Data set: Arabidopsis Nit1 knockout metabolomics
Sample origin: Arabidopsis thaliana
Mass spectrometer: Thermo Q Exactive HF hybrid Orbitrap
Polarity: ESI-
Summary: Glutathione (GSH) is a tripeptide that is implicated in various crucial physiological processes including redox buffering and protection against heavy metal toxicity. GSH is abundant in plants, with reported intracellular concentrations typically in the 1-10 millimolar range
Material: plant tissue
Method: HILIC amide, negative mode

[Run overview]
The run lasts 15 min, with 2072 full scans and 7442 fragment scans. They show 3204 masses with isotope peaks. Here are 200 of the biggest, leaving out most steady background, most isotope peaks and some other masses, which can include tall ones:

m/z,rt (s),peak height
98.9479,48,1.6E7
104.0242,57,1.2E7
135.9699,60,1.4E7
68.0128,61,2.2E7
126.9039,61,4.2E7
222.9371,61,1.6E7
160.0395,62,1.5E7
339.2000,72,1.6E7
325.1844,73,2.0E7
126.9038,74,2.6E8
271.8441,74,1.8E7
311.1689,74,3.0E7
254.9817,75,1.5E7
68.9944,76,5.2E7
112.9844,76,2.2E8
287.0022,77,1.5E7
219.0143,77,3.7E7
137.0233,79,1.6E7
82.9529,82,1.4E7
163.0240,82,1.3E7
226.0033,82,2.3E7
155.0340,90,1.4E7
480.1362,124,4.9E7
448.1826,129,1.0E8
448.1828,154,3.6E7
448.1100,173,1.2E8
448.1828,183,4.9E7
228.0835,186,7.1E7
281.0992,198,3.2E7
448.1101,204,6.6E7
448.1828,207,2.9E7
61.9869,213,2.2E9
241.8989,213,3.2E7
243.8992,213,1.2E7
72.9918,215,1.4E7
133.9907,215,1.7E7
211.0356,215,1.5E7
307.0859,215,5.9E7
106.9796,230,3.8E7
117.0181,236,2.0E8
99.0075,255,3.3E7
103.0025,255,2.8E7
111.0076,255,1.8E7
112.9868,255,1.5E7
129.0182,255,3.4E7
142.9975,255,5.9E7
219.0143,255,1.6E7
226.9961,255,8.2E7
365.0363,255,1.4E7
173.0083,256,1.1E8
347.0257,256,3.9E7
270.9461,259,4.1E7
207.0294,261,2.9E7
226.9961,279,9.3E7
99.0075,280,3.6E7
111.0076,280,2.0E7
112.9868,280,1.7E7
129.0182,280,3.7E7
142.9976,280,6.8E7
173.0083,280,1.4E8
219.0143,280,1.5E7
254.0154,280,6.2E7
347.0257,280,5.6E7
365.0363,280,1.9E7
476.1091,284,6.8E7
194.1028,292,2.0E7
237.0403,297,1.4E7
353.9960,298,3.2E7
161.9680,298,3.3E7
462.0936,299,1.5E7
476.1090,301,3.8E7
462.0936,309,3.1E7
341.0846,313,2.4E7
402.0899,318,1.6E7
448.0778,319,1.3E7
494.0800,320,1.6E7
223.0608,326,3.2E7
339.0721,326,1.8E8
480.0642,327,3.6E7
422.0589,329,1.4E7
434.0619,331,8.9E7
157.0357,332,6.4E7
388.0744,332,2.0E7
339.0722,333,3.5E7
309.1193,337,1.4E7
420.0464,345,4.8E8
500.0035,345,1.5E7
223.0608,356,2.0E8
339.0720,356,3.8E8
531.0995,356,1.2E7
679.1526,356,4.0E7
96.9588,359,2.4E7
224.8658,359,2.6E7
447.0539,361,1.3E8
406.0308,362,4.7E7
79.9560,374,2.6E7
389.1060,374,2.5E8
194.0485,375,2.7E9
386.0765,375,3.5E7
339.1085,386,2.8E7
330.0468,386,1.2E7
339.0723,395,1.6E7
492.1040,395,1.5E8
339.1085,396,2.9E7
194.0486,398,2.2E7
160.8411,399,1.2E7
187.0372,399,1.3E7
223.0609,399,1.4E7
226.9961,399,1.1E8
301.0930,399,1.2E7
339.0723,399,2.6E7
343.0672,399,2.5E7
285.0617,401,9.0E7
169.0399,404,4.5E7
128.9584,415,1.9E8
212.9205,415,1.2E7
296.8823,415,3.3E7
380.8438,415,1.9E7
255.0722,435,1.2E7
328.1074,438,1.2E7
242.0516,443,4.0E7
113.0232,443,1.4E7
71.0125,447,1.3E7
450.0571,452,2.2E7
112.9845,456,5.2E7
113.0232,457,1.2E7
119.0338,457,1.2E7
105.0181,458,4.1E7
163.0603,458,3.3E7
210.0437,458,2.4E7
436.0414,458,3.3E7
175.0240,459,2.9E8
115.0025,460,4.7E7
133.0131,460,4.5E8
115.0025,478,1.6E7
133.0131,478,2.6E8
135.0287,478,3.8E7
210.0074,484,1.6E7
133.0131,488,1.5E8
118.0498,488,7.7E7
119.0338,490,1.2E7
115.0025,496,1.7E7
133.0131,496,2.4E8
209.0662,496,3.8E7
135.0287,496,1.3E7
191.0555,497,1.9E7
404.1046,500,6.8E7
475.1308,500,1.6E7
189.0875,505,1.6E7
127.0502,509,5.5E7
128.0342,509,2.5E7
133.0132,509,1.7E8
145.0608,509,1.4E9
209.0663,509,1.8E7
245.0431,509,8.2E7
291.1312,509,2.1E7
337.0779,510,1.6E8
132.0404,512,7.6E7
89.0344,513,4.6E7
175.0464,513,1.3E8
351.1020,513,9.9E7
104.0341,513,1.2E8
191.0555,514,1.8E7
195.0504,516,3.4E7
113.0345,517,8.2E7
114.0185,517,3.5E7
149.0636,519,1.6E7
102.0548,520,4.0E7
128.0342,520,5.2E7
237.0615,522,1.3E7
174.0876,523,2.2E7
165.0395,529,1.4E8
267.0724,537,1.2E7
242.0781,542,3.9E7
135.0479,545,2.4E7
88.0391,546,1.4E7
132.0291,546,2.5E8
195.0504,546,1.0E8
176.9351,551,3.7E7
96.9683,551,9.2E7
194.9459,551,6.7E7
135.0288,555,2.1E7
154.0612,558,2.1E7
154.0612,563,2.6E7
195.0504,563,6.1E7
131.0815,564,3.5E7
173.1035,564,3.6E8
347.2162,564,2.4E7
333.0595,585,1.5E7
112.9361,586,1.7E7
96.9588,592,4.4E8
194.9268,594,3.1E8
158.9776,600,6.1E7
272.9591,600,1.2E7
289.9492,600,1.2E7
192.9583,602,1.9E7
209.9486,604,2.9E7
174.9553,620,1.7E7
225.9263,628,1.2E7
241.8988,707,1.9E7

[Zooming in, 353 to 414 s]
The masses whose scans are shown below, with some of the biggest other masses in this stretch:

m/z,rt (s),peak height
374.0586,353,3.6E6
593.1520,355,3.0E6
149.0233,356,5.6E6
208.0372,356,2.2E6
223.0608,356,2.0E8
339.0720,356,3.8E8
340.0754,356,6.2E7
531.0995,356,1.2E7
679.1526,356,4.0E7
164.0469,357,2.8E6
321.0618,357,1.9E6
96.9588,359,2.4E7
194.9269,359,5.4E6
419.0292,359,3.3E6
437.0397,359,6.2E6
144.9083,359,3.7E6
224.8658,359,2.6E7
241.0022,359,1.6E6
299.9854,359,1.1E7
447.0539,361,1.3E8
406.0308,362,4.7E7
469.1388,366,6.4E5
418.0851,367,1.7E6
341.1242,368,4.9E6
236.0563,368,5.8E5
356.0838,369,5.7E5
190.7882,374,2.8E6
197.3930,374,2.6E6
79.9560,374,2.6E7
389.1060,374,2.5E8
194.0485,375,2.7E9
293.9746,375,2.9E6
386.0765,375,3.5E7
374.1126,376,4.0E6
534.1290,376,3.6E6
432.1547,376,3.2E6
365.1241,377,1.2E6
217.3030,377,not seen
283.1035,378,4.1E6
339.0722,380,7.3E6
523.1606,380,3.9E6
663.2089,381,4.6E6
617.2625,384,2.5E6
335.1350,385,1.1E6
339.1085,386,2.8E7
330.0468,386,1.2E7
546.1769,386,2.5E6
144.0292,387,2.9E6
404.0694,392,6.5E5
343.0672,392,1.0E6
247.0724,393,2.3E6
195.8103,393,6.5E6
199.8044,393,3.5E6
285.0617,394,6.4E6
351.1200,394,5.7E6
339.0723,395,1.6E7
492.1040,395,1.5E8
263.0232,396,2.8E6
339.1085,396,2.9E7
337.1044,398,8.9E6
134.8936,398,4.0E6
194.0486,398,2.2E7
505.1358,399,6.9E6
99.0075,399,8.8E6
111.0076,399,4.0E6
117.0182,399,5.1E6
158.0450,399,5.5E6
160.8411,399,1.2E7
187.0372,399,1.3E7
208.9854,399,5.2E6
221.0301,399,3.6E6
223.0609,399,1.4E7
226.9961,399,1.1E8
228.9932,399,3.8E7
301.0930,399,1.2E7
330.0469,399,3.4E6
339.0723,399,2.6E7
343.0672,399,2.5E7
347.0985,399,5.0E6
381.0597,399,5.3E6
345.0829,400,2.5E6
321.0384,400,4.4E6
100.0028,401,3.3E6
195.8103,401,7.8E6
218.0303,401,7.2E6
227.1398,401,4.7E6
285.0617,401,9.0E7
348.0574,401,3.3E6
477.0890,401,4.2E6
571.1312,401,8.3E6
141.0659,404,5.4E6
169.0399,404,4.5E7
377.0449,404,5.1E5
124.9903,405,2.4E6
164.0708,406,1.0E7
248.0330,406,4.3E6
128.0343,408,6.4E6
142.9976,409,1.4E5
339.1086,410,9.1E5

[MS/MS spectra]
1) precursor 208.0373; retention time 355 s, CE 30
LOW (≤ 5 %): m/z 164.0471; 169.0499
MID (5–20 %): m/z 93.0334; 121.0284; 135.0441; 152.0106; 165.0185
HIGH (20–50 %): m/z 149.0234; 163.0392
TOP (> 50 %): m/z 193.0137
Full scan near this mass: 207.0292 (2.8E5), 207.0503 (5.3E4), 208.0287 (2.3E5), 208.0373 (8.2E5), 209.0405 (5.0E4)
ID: Candidate ion formulas, none certain: C6H11NO5P-, score 0.61. If right, neutral C6H12NO5P, [M-H]-. Under C6H11NO5P-: peaks explained: 152.0106 C3H7NO4P-, 93.0334 C6H5O-. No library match.

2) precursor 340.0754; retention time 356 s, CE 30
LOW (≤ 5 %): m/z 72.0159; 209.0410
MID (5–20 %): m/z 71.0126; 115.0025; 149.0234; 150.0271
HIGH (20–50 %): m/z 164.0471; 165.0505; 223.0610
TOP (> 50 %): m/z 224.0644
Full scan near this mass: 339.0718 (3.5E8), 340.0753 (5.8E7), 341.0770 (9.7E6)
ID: Composition C15H15O9-; not identified further. What was isolated is the M+1 isotope of that ion.

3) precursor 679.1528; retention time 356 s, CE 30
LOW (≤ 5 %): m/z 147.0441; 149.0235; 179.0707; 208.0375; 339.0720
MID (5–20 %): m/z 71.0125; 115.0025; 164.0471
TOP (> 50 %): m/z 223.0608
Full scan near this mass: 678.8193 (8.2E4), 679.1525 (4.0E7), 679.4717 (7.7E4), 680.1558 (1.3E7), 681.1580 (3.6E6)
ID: Composition C30H31O18-; not identified further. Estimated probability 0.99. Class: Cinnamic acids and derivatives.
Peak formulas, by exact mass:
- 71.0125 = C3H3O2-
- 115.0025 = C4H3O4-
- 149.0235 = C8H5O3-
- 223.0608 = C11H11O5-

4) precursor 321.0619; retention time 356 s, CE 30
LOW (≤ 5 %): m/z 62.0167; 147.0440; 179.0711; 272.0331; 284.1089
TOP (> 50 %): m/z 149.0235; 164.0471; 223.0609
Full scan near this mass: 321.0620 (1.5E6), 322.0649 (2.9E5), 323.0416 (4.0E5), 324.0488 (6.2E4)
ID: Ion C15H13O8-, likely [M-H]- of C15H14O8; structure open. Estimated probability 0.98. Class: Cinnamic acids and derivatives.
Peak formulas, by exact mass:
- 147.0440 = C9H7O2- (loss of C6H6O6)
- 149.0235 = C8H5O3- (loss of C7H8O5)
- 223.0609 = C11H11O5- (loss of C4H2O3)
Possible structures (probability):
- Sinapoyl malate, COc1cc(C=CC(=O)OC(CC(=O)O)C(=O)O)cc(OC)c1O as [M-H-H2O]- (0.15)
- COc1cc(C=CC(=O)O)cc(OC)c1OC(=O)C=CC(=O)O as [M-H]- (in silico) (0.15)
- none of these (0.70)

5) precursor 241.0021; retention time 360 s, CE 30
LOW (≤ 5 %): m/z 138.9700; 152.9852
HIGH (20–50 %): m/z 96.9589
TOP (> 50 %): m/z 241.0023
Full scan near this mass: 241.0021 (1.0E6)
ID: Ion C6H9O8S-, likely [M-H]- of C6H10O8S; structure open. Estimated probability 0.99.
Peak formulas, by exact mass:
- 96.9589 = HO4S- (loss of C6H8O4)
- 241.0023 = C6H9O8S- precursor
Possible structures for C6H10O8S [M-H]- (probability):
- O=C1COC(COS(=O)(=O)O)C(O)C1O (in silico) (0.09)
- UNII-1EE1TT025N, O=S(=O)(O)OC1C(O)OC2COC1C2O (0.04)
- O=CC1OC(COS(=O)(=O)O)C(O)C1O (in silico) (0.03)
- none of these (0.84)

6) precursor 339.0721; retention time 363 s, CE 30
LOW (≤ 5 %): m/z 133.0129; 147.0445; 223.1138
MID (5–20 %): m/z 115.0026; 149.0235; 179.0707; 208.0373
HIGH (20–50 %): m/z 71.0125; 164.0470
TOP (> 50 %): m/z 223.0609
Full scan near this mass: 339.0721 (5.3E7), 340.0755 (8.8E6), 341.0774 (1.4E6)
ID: Putatively Sinapoyl malate (C15H16O9, [M-H]-): COc1cc(C=CC(=O)OC(CC(=O)O)C(=O)O)cc(OC)c1O.
Peak formulas, by exact mass:
- 71.0125 = C3H3O2-
- 115.0026 = C4H3O4- (*C(CC(=O)O)C(=O)O)
- 133.0129 = C4H5O5- (*OC(CC(=O)O)C(=O)O)
- 147.0445 = C9H7O2- (loss of C6H8O7)
- 149.0235 = C8H5O3- (loss of C7H10O6)
- 179.0707 = C10H11O3- (*C=Cc1cc(OC)c(O)c(OC)c1)
- 223.0609 = C11H11O5- (*OC(=O)C=Cc1cc(OC)c(O)c(OC)c1)

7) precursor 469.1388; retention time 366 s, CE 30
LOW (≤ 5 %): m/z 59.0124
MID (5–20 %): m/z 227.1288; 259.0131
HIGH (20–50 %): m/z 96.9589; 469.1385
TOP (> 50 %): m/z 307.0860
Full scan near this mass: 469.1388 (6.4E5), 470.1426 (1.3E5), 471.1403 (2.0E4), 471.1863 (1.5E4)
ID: Candidate ion formulas, none certain: C19H25N4O8S-, score 0.11. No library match.

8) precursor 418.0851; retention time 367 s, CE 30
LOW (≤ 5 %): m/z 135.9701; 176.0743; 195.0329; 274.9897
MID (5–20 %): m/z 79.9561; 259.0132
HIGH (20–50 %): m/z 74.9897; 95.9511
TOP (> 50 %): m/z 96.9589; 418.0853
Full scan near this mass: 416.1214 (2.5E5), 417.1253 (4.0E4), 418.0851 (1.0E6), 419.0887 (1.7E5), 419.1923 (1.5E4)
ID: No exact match. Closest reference: 2-Hydroxy-3-butenyl-glucosinolate, C=CC(O)CC(=NOS(=O)(=O)O)SC1OC(CO)C(O)C(O)C1O ([M-H]- 388.0378), shifted by +30.0470 (+C2H6). So [M-H]- of C13H25NO10S2. The scaffold is a hypothesis.
Peak formulas, by exact mass:
- 74.9897 = C2H3OS-
- 96.9589 = HO4S-
- 135.9701 = C2H2NO4S-
- 176.0743 = C7H14NO2S-
- 195.0329 = C6H11O5S-
- 274.9897 = C6H11O8S2- (loss of C7H13NO2)
- 418.0853 = C13H24NO10S2- precursor

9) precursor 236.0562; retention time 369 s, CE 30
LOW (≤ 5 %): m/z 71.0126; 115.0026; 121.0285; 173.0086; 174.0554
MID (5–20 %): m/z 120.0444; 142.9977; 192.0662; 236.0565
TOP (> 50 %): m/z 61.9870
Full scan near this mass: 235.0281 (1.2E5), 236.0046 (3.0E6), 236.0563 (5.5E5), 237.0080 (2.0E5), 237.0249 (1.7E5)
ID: Composition C11H10NO5-; not identified further. Estimated probability 0.99.
Peak formulas, by exact mass:
- 120.0444 = C7H6NO- (loss of C4H4O4)
- 142.9977 = C5H3O5- (loss of C6H7N)
- 192.0662 = C10H10NO3- (loss of CO2)
- 236.0565 = C11H10NO5- precursor

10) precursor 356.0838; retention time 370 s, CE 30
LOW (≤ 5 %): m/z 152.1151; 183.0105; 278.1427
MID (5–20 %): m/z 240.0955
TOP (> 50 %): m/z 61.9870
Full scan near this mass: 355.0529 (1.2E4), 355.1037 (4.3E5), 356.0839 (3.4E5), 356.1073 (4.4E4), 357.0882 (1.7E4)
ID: No confident formula. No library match.

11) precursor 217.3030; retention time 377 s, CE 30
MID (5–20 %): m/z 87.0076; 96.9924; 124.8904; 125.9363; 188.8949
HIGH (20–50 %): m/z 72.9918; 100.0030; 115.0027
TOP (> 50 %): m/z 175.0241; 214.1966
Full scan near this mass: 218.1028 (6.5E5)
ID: No confident formula. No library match.

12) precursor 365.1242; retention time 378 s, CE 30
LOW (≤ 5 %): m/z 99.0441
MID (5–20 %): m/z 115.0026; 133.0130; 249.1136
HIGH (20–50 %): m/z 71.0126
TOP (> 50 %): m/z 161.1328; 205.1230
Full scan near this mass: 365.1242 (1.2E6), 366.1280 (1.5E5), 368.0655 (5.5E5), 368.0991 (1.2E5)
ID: Ion C18H21O8-, likely [M-H]- of C18H22O8; structure open. Estimated probability 0.87.
Peak formulas, by exact mass:
- 71.0126 = C3H3O2-
- 99.0441 = C5H7O2-
- 115.0026 = C4H3O4-
- 133.0130 = C4H5O5-
- 161.1328 = C12H17-
- 205.1230 = C13H17O2- (loss of C5H4O6)

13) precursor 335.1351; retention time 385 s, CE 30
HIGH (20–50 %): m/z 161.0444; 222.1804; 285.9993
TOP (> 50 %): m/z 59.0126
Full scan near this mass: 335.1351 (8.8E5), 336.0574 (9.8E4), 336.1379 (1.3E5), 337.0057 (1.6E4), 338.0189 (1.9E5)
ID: Composition C14H23O9-; not identified further. Estimated probability 0.92.
Peak formulas, by exact mass:
- 59.0126 = C2H3O2-
- 161.0444 = C6H9O5- (loss of C8H14O4)

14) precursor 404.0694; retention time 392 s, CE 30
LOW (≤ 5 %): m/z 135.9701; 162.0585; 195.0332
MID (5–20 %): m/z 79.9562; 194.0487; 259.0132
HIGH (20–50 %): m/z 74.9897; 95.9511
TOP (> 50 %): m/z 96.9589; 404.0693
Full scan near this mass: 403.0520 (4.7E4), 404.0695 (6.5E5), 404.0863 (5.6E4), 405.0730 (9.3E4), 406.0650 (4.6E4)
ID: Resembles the [M-H]- spectrum of 4-Methylthiobutyl glucosinolate (CSCCCCC(=NOS(=O)(=O)O)SC1OC(CO)C(O)C(O)C1O, m/z 420.0462); the precursor differs by +O -S. That gives C12H23NO10S2 ([M-H]-). The link is tentative.
Peak formulas, by exact mass:
- 74.9897 = C2H3OS-
- 96.9589 = HO4S-
- 162.0585 = C6H12NO2S-
- 404.0693 = C12H22NO10S2- precursor

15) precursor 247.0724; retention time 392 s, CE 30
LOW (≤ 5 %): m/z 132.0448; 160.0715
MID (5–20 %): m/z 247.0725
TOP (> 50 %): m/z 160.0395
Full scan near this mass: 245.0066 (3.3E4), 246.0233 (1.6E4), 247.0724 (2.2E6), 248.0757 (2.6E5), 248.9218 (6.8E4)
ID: Ion C12H11N2O4-, likely [M-H]- of C12H12N2O4; structure open. Estimated probability 0.99.
Peak formulas, by exact mass:
- 160.0395 = C9H6NO2- (loss of C3H5NO2)
- 247.0725 = C12H11N2O4- precursor

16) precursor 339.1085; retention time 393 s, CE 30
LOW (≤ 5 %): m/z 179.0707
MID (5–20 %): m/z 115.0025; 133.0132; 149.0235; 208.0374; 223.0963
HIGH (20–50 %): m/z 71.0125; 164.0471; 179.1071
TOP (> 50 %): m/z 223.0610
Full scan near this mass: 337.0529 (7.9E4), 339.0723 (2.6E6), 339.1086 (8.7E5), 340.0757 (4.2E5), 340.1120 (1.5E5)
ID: Ion C16H19O8-, likely [M-H]- of C16H20O8; structure open. Estimated probability 0.85. The spectrum may be mixed.
Peak formulas, by exact mass:
- 71.0125 = C3H3O2-
- 115.0025 = C4H3O4-
- 133.0132 = C4H5O5-
- 149.0235 = C8H5O3- (loss of C8H14O5)
- 179.0707 = C10H11O3- (loss of C6H8O5)
- 179.1071 = C11H15O2- (loss of C5H4O6)
- 223.0963 = C12H15O4- (loss of C4H4O4)

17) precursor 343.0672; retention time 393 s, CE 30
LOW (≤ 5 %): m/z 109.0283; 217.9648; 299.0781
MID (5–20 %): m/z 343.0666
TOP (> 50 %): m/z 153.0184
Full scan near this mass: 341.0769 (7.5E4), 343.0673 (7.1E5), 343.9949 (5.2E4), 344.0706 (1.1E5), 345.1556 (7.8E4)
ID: Ion C14H15O10-, likely [M-H]- of C14H16O10; structure open. Estimated probability 0.78.
Peak formulas, by exact mass:
- 153.0184 = C7H5O4- (loss of C7H10O6)
- 343.0666 = C14H15O10- precursor

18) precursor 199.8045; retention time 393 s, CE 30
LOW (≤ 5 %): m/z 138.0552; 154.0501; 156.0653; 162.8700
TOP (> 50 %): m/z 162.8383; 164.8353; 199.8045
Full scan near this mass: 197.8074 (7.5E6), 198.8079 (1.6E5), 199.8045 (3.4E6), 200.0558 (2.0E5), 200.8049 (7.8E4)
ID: Reads as inorganic or metal-containing ion. A better scan would help confirm this. Estimated probability 0.77.

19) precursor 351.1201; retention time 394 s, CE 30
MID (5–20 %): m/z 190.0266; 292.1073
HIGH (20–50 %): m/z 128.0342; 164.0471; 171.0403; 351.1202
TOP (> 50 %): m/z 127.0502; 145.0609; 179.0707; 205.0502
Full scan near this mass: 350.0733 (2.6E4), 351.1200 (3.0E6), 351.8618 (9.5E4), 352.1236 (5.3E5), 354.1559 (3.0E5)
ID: Composition C16H19N2O7-; not identified further. Estimated probability 1.00. Class: Carboxylic acids and derivatives.
Peak formulas, by exact mass:
- 127.0502 = C5H7N2O2-
- 128.0342 = C5H6NO3-
- 145.0609 = C5H9N2O3-
- 171.0403 = C6H7N2O4- (loss of C10H12O3)
- 179.0707 = C10H11O3- (loss of C6H8N2O4)
- 205.0502 = C11H9O4- (loss of C5H10N2O3)
- 351.1202 = C16H19N2O7- precursor

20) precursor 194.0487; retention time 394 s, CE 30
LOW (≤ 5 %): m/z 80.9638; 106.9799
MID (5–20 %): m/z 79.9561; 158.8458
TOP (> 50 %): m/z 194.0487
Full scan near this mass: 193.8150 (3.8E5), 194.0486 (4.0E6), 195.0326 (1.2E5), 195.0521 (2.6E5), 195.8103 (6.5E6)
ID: [M-H]- of C6H13NO4S, probably MES, O=S(=O)(O)CCN1CCOCC1. Estimated probability 0.81.
Peak formulas, by exact mass:
- 80.9638 = HO3S- (loss of C6H11NO)
- 106.9799 = C2H3O3S- (loss of C4H9NO)
- 194.0487 = C6H12NO4S- precursor
Possible structures for C6H13NO4S [M-H]- (probability):
- MES, O=S(=O)(O)CCN1CCOCC1 (0.81)
- none of these (0.19)

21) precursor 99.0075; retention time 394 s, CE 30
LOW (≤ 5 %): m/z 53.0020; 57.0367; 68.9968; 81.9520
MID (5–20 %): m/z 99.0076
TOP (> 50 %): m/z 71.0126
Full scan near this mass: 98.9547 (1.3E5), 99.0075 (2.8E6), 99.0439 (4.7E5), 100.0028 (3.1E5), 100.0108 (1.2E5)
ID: Losses from the precursor: CO to 71.0126. Small ions: 71.0126 C3H3O2-. No confident formula. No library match.

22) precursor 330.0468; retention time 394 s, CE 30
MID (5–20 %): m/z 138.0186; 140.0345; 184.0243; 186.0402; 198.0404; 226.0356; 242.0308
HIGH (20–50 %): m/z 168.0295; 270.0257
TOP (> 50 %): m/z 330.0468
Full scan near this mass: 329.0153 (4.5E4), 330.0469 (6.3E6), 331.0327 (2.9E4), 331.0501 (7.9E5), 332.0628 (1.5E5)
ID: Small ions: 140.0345 C6H6NO3-. No confident formula. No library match.

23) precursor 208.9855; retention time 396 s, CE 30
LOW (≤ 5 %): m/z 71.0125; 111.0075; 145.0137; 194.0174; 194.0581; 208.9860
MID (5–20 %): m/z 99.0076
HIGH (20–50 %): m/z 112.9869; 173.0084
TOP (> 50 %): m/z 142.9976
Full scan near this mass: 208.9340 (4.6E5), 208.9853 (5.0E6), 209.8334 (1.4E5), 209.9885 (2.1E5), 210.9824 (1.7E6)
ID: Tentatively Dehydroascorbic acid, O=C1OC(C(O)CO)C(=O)C1=O or a related isomer (C6H6O6, [M+Cl]-). Estimated probability 0.56.
Peak formulas, by exact mass:
- 99.0076 = C4H3O3- (loss of C2H3ClO3)
- 112.9869 = C4HO4- (loss of C2H5ClO2)
- 142.9976 = C5H3O5- (loss of CH3ClO)
- 173.0084 = C6H5O6- (loss of HCl)
- 208.9860 = C6H6ClO6- precursor
Possible structures for C6H6O6 [M+Cl]- (probability):
- Dehydroascorbic acid, O=C1OC(C(O)CO)C(=O)C1=O (0.40)
- none of these (0.60)

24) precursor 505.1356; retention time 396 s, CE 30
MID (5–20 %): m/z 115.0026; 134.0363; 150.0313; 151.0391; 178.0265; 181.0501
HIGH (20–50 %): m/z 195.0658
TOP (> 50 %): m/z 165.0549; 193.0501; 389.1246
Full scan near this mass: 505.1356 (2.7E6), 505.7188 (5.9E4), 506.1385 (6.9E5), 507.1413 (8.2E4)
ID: [M-H]- of C24H26O12; best candidate, uncertain: Feruloylmalate(4-O-8)Coniferyl alcohol-2, COc1cc(C(O)C(CO)Oc2ccc(C=CC(=O)OC(CC(=O)O)C(=O)O)cc2OC)ccc1O. Estimated probability 0.65.
Peak formulas, by exact mass:
- 115.0026 = C4H3O4-
- 151.0391 = C8H7O3-
- 165.0549 = C9H9O3-
- 181.0501 = C9H9O4-
- 193.0501 = C10H9O4-
- 195.0658 = C10H11O4-
Possible structures for C24H26O12 [M-H]- (probability):
- Feruloylmalate(4-O-8)Coniferyl alcohol-2, COc1cc(C(O)C(CO)Oc2ccc(C=CC(=O)OC(CC(=O)O)C(=O)O)cc2OC)ccc1O (0.65)
- none of these (0.35)

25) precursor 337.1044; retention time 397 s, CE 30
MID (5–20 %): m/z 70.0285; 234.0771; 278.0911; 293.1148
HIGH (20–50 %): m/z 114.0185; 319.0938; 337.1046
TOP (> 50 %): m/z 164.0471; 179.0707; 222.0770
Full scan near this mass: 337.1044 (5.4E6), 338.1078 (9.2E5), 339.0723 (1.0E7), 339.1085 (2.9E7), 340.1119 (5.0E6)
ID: Composition C15H17N2O7-; not identified further. Estimated probability 0.99.
Peak formulas, by exact mass:
- 70.0285 = C3H4NO-
- 114.0185 = C4H4NO3-
- 179.0707 = C10H11O3- (loss of C5H6N2O4)
- 337.1046 = C15H17N2O7- precursor

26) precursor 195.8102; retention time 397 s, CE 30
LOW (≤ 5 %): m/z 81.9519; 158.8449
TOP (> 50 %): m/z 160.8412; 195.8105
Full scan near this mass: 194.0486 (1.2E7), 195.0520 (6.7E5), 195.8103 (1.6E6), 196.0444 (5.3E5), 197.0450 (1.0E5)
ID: Reads as inorganic or metal-containing ion. A better scan would help confirm this. Estimated probability 0.78.

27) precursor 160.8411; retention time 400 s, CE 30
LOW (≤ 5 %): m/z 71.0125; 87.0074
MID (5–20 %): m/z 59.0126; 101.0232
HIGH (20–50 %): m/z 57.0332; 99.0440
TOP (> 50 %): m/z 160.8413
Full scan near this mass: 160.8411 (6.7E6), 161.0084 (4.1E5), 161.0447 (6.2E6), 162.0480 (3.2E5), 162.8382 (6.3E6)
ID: No confident formula. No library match.

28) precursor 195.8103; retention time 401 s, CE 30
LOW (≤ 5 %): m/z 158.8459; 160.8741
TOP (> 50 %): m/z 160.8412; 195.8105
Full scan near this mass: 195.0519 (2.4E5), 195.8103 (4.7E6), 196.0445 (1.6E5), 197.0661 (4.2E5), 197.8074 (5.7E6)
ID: Reads as inorganic or metal-containing ion. A better scan would help confirm this. Estimated probability 0.78.

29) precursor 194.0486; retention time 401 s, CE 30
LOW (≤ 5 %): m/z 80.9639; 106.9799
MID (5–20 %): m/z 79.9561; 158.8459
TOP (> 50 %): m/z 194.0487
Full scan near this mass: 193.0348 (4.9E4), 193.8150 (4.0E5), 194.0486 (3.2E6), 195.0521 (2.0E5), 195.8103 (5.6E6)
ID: [M-H]- of C6H13NO4S, probably MES, O=S(=O)(O)CCN1CCOCC1. Estimated probability 0.81. Class: Oxazinanes.
Peak formulas, by exact mass:
- 80.9639 = HO3S- (loss of C6H11NO)
- 106.9799 = C2H3O3S- (loss of C4H9NO)
- 194.0487 = C6H12NO4S- precursor
Possible structures for C6H13NO4S [M-H]- (probability):
- MES, O=S(=O)(O)CCN1CCOCC1 (0.81)
- none of these (0.19)

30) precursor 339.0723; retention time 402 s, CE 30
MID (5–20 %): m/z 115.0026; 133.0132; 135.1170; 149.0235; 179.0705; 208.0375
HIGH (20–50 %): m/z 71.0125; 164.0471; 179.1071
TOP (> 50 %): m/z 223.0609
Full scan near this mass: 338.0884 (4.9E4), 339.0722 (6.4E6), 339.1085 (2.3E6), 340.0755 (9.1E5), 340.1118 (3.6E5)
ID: [M-H]- of C15H16O9, probably Sinapoyl malate, COc1cc(C=CC(=O)OC(CC(=O)O)C(=O)O)cc(OC)c1O.

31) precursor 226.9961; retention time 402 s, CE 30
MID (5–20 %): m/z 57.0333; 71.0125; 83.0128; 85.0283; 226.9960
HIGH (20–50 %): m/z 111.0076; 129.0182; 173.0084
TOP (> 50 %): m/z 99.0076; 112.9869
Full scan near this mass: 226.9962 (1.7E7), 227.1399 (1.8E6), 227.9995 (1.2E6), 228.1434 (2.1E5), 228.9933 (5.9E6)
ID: Ion C6H8ClO7-, likely [M-H]- of C6H9ClO7; structure open. Estimated probability 0.81.
Peak formulas, by exact mass:
- 57.0333 = C3H5O- (loss of C3H3ClO6)
- 71.0125 = C3H3O2- (loss of C3H5ClO5)
- 83.0128 = C4H3O2- (loss of C2H5ClO5)
- 85.0283 = C4H5O2- (loss of C2H3ClO5)
- 99.0076 = C4H3O3- (loss of C2H5ClO4)
- 111.0076 = C5H3O3-
- 112.9869 = C4HO4-
- 129.0182 = C5H5O4- (loss of CH3ClO3)
- 173.0084 = C6H5O6-
- 226.9960 = C6H8ClO7- precursor
Possible structures (probability):
- O=C1OC(C(O)CO)C2(O)OC12O as [M+Cl]- (0.08)
- 5-[(1S)-1,2-dihydroxyethyl]-4-hydroperoxyoxolane-2,3-dione, O=C1OC(C(O)CO)C(OO)C1=O as [M+Cl]- (0.07)
- 5-[(1S)-1,2-dihydroxyethyl]-3,3-dihydroxyoxolane-2,4-dione, O=C1OC(C(O)CO)C(=O)C1(O)O as [M+Cl]- (0.06)
- O=C(O)C(O)C(O)C(Cl)C(O)C(=O)O as [M-H]- (in silico) (0.04)
- none of these (0.75)

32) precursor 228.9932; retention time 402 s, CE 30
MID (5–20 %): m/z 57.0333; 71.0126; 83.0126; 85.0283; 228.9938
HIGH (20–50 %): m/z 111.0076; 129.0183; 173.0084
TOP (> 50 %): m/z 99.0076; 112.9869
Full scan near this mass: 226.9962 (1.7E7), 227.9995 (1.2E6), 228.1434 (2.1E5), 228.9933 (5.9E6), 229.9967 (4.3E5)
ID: Ion C6H8ClO7-, likely [M-H]- of C6H9ClO7; structure open. What was isolated is the M+2 isotope of that ion. Estimated probability 0.71.

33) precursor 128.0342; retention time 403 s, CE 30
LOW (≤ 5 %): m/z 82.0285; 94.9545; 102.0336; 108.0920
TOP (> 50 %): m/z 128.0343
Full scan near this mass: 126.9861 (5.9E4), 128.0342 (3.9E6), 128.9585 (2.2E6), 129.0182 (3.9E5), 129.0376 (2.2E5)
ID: Best ion formula, uncertain: C5H6NO3-. A better scan would help confirm this.

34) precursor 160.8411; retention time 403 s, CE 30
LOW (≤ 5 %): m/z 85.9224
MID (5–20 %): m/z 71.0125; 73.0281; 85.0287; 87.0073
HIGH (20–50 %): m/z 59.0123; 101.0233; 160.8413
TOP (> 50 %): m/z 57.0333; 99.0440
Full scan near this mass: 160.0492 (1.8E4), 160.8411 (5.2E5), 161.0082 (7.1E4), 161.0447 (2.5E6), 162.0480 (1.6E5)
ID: No confident formula. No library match. The spectrum may be mixed.

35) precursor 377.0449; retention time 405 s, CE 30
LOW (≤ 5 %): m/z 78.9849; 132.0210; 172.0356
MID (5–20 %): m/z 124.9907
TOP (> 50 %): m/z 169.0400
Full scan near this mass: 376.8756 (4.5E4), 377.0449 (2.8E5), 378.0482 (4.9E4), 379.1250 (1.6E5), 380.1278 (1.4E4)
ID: Candidate ion formulas, none certain: C16H13N2O7S-, score 0.44. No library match.

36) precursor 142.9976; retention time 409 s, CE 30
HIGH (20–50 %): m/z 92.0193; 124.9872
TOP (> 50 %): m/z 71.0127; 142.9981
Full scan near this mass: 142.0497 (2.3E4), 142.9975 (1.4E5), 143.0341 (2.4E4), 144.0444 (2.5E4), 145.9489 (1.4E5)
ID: Best ion formula, uncertain: C5H3O5-. Estimated probability 0.55.
Peak formulas, by exact mass:
- 71.0127 = C3H3O2- (loss of C2O3)
- 142.9981 = C5H3O5- precursor

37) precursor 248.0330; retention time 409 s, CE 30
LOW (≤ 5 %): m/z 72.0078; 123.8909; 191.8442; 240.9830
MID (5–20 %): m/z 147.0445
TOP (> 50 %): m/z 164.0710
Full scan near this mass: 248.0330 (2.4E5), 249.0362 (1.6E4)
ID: Candidate ion formulas, none certain: C9H11ClNO5-, score 0.22. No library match.

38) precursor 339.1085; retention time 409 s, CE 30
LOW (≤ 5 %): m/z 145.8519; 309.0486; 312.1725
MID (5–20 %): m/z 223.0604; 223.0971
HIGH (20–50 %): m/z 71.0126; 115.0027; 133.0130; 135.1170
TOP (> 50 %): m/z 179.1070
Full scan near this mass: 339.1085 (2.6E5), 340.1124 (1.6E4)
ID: Ion C16H19O8-, likely [M-H]- of C16H20O8; structure open. Estimated probability 0.86.
Peak formulas, by exact mass:
- 71.0126 = C3H3O2-
- 115.0027 = C4H3O4-
- 133.0130 = C4H5O5-
- 135.1170 = C10H15-
- 179.1070 = C11H15O2- (loss of C5H4O6)
- 223.0604 = C11H11O5- (loss of C5H8O3)
- 223.0971 = C12H15O4- (loss of C4H4O4)

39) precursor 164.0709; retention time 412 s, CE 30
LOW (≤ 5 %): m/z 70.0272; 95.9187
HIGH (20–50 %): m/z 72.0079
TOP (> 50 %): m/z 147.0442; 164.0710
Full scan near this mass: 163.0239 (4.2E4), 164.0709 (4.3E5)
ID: [M-H]- of C9H11NO2, probably Phenylalanine, NC(Cc1ccccc1)C(=O)O. Estimated probability 0.83. Class: Carboxylic acids and derivatives.
Peak formulas, by exact mass:
- 72.0079 = C2H2NO2- (loss of C7H8)
- 147.0442 = C9H7O2- (loss of NH3)
- 164.0710 = C9H10NO2- precursor
Possible structures for C9H11NO2 [M-H]- (probability):
- Phenylalanine, NC(Cc1ccccc1)C(=O)O (0.83)
- none of these (0.17)

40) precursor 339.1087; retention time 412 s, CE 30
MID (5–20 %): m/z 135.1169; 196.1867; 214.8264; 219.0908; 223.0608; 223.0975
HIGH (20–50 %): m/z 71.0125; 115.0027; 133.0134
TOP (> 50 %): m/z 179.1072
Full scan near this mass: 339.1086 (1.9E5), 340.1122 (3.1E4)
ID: Ion C16H19O8-, likely [M-H]- of C16H20O8; structure open. Estimated probability 0.86.
Peak formulas, by exact mass:
- 71.0125 = C3H3O2-
- 115.0027 = C4H3O4-
- 133.0134 = C4H5O5-
- 135.1169 = C10H15-
- 179.1072 = C11H15O2- (loss of C5H4O6)
- 223.0608 = C11H11O5- (loss of C5H8O3)

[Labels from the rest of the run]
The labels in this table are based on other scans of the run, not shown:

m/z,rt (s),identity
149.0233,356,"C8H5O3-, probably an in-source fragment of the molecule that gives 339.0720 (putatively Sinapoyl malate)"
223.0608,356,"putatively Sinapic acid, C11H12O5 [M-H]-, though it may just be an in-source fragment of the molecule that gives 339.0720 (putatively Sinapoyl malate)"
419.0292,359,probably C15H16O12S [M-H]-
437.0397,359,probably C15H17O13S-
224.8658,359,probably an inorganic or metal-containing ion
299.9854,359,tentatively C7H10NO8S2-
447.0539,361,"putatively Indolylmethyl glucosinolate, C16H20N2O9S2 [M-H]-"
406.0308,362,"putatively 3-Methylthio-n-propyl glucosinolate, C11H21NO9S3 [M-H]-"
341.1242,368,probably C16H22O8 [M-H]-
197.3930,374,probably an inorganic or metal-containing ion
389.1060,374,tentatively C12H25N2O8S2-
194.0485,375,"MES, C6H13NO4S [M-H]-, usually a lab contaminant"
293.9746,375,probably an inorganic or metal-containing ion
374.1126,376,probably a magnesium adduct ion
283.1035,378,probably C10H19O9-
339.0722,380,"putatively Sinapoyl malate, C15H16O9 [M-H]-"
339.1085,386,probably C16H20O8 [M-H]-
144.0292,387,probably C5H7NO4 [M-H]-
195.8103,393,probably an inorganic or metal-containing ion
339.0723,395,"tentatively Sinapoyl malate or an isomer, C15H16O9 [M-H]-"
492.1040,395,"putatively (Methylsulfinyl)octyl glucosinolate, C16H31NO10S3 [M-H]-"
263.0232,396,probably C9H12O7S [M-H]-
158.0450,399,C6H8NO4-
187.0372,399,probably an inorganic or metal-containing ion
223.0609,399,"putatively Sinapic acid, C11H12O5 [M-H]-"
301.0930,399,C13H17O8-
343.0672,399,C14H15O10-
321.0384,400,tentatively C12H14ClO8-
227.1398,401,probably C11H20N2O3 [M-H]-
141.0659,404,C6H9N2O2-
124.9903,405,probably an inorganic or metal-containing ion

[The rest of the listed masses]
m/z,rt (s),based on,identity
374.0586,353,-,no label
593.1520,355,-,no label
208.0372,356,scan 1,no label
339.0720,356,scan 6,"putatively Sinapoyl malate, C15H16O9 [M-H]-"
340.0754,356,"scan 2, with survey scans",probably an isotope peak of 339.0720
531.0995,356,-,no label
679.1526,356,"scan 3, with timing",probably [2M-H]- of the molecule that gives 339.0720 (putatively Sinapoyl malate)
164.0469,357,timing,probably an in-source fragment of the molecule that gives 339.0720 (putatively Sinapoyl malate)
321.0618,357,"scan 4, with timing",probably [M-H-H2O]- of the molecule that gives 339.0720 (putatively Sinapoyl malate)
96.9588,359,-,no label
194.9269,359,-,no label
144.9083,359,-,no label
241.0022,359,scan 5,probably C6H10O8S [M-H]-
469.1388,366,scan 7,no label
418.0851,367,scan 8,probably C13H25NO10S2 [M-H]-
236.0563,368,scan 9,C11H10NO5-
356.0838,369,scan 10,no label
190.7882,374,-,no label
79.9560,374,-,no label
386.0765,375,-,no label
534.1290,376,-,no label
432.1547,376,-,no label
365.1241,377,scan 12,probably C18H22O8 [M-H]-
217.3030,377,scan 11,no label
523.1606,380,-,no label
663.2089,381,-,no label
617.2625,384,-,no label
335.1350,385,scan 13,C14H23O9-
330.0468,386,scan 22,no label
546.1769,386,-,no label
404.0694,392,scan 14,probably C12H23NO10S2 [M-H]-
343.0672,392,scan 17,probably C14H16O10 [M-H]-
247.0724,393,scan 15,probably C12H12N2O4 [M-H]-
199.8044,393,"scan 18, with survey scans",probably an isotope peak of 197.8074
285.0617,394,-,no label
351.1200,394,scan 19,C16H19N2O7-
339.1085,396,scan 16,probably C16H20O8 [M-H]- (the spectrum may be mixed)
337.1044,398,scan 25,C15H17N2O7-
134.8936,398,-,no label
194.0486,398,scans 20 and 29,"likely MES, C6H13NO4S [M-H]-, usually a lab contaminant"
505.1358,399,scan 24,"tentatively Feruloylmalate(4-O-8)Coniferyl alcohol-2, C24H26O12 [M-H]-"
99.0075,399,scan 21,no label
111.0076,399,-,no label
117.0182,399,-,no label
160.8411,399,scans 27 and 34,no label
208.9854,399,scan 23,"tentatively Dehydroascorbic acid or an isomer, C6H6O6 [M+Cl]-"
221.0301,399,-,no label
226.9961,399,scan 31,probably C6H9ClO7 [M-H]-
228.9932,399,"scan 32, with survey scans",probably an isotope peak of 226.9961
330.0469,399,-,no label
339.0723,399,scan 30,"likely Sinapoyl malate, C15H16O9 [M-H]-"
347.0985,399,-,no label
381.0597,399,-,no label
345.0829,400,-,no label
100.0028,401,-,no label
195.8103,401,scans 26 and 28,probably an inorganic or metal-containing ion
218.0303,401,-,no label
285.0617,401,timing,probably [M-H]- of the molecule that gives 321.0384 (tentatively C12H14O8)
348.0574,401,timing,probably [M+NO3]- of the molecule that gives 321.0384 (tentatively C12H14O8)
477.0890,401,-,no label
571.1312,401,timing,probably [2M-H]- of the molecule that gives 321.0384 (tentatively C12H14O8)
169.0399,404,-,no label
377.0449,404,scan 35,no label
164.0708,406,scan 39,"likely Phenylalanine, C9H11NO2 [M-H]-"
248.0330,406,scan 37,no label
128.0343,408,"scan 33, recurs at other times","tentatively C5H6NO3- (perhaps background, or a peak's tail)"
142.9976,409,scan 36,tentatively C5H3O5-
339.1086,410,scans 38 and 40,probably C16H20O8 [M-H]-

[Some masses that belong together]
- At 356 s, 5 masses probably come from one molecule, putatively Sinapoyl malate (C15H16O9): 339.0720 [M-H]-, 321.0618 [M-H-H2O]-, 679.1526 [2M-H]-, 149.0233 fragment and 164.0469 fragment.
- At 400 s, 4 masses probably come from one molecule, C12H14O8: 321.0384 [M+Cl]-, 285.0617 [M-H]-, 348.0574 [M+NO3]- and 571.1312 [2M-H]-.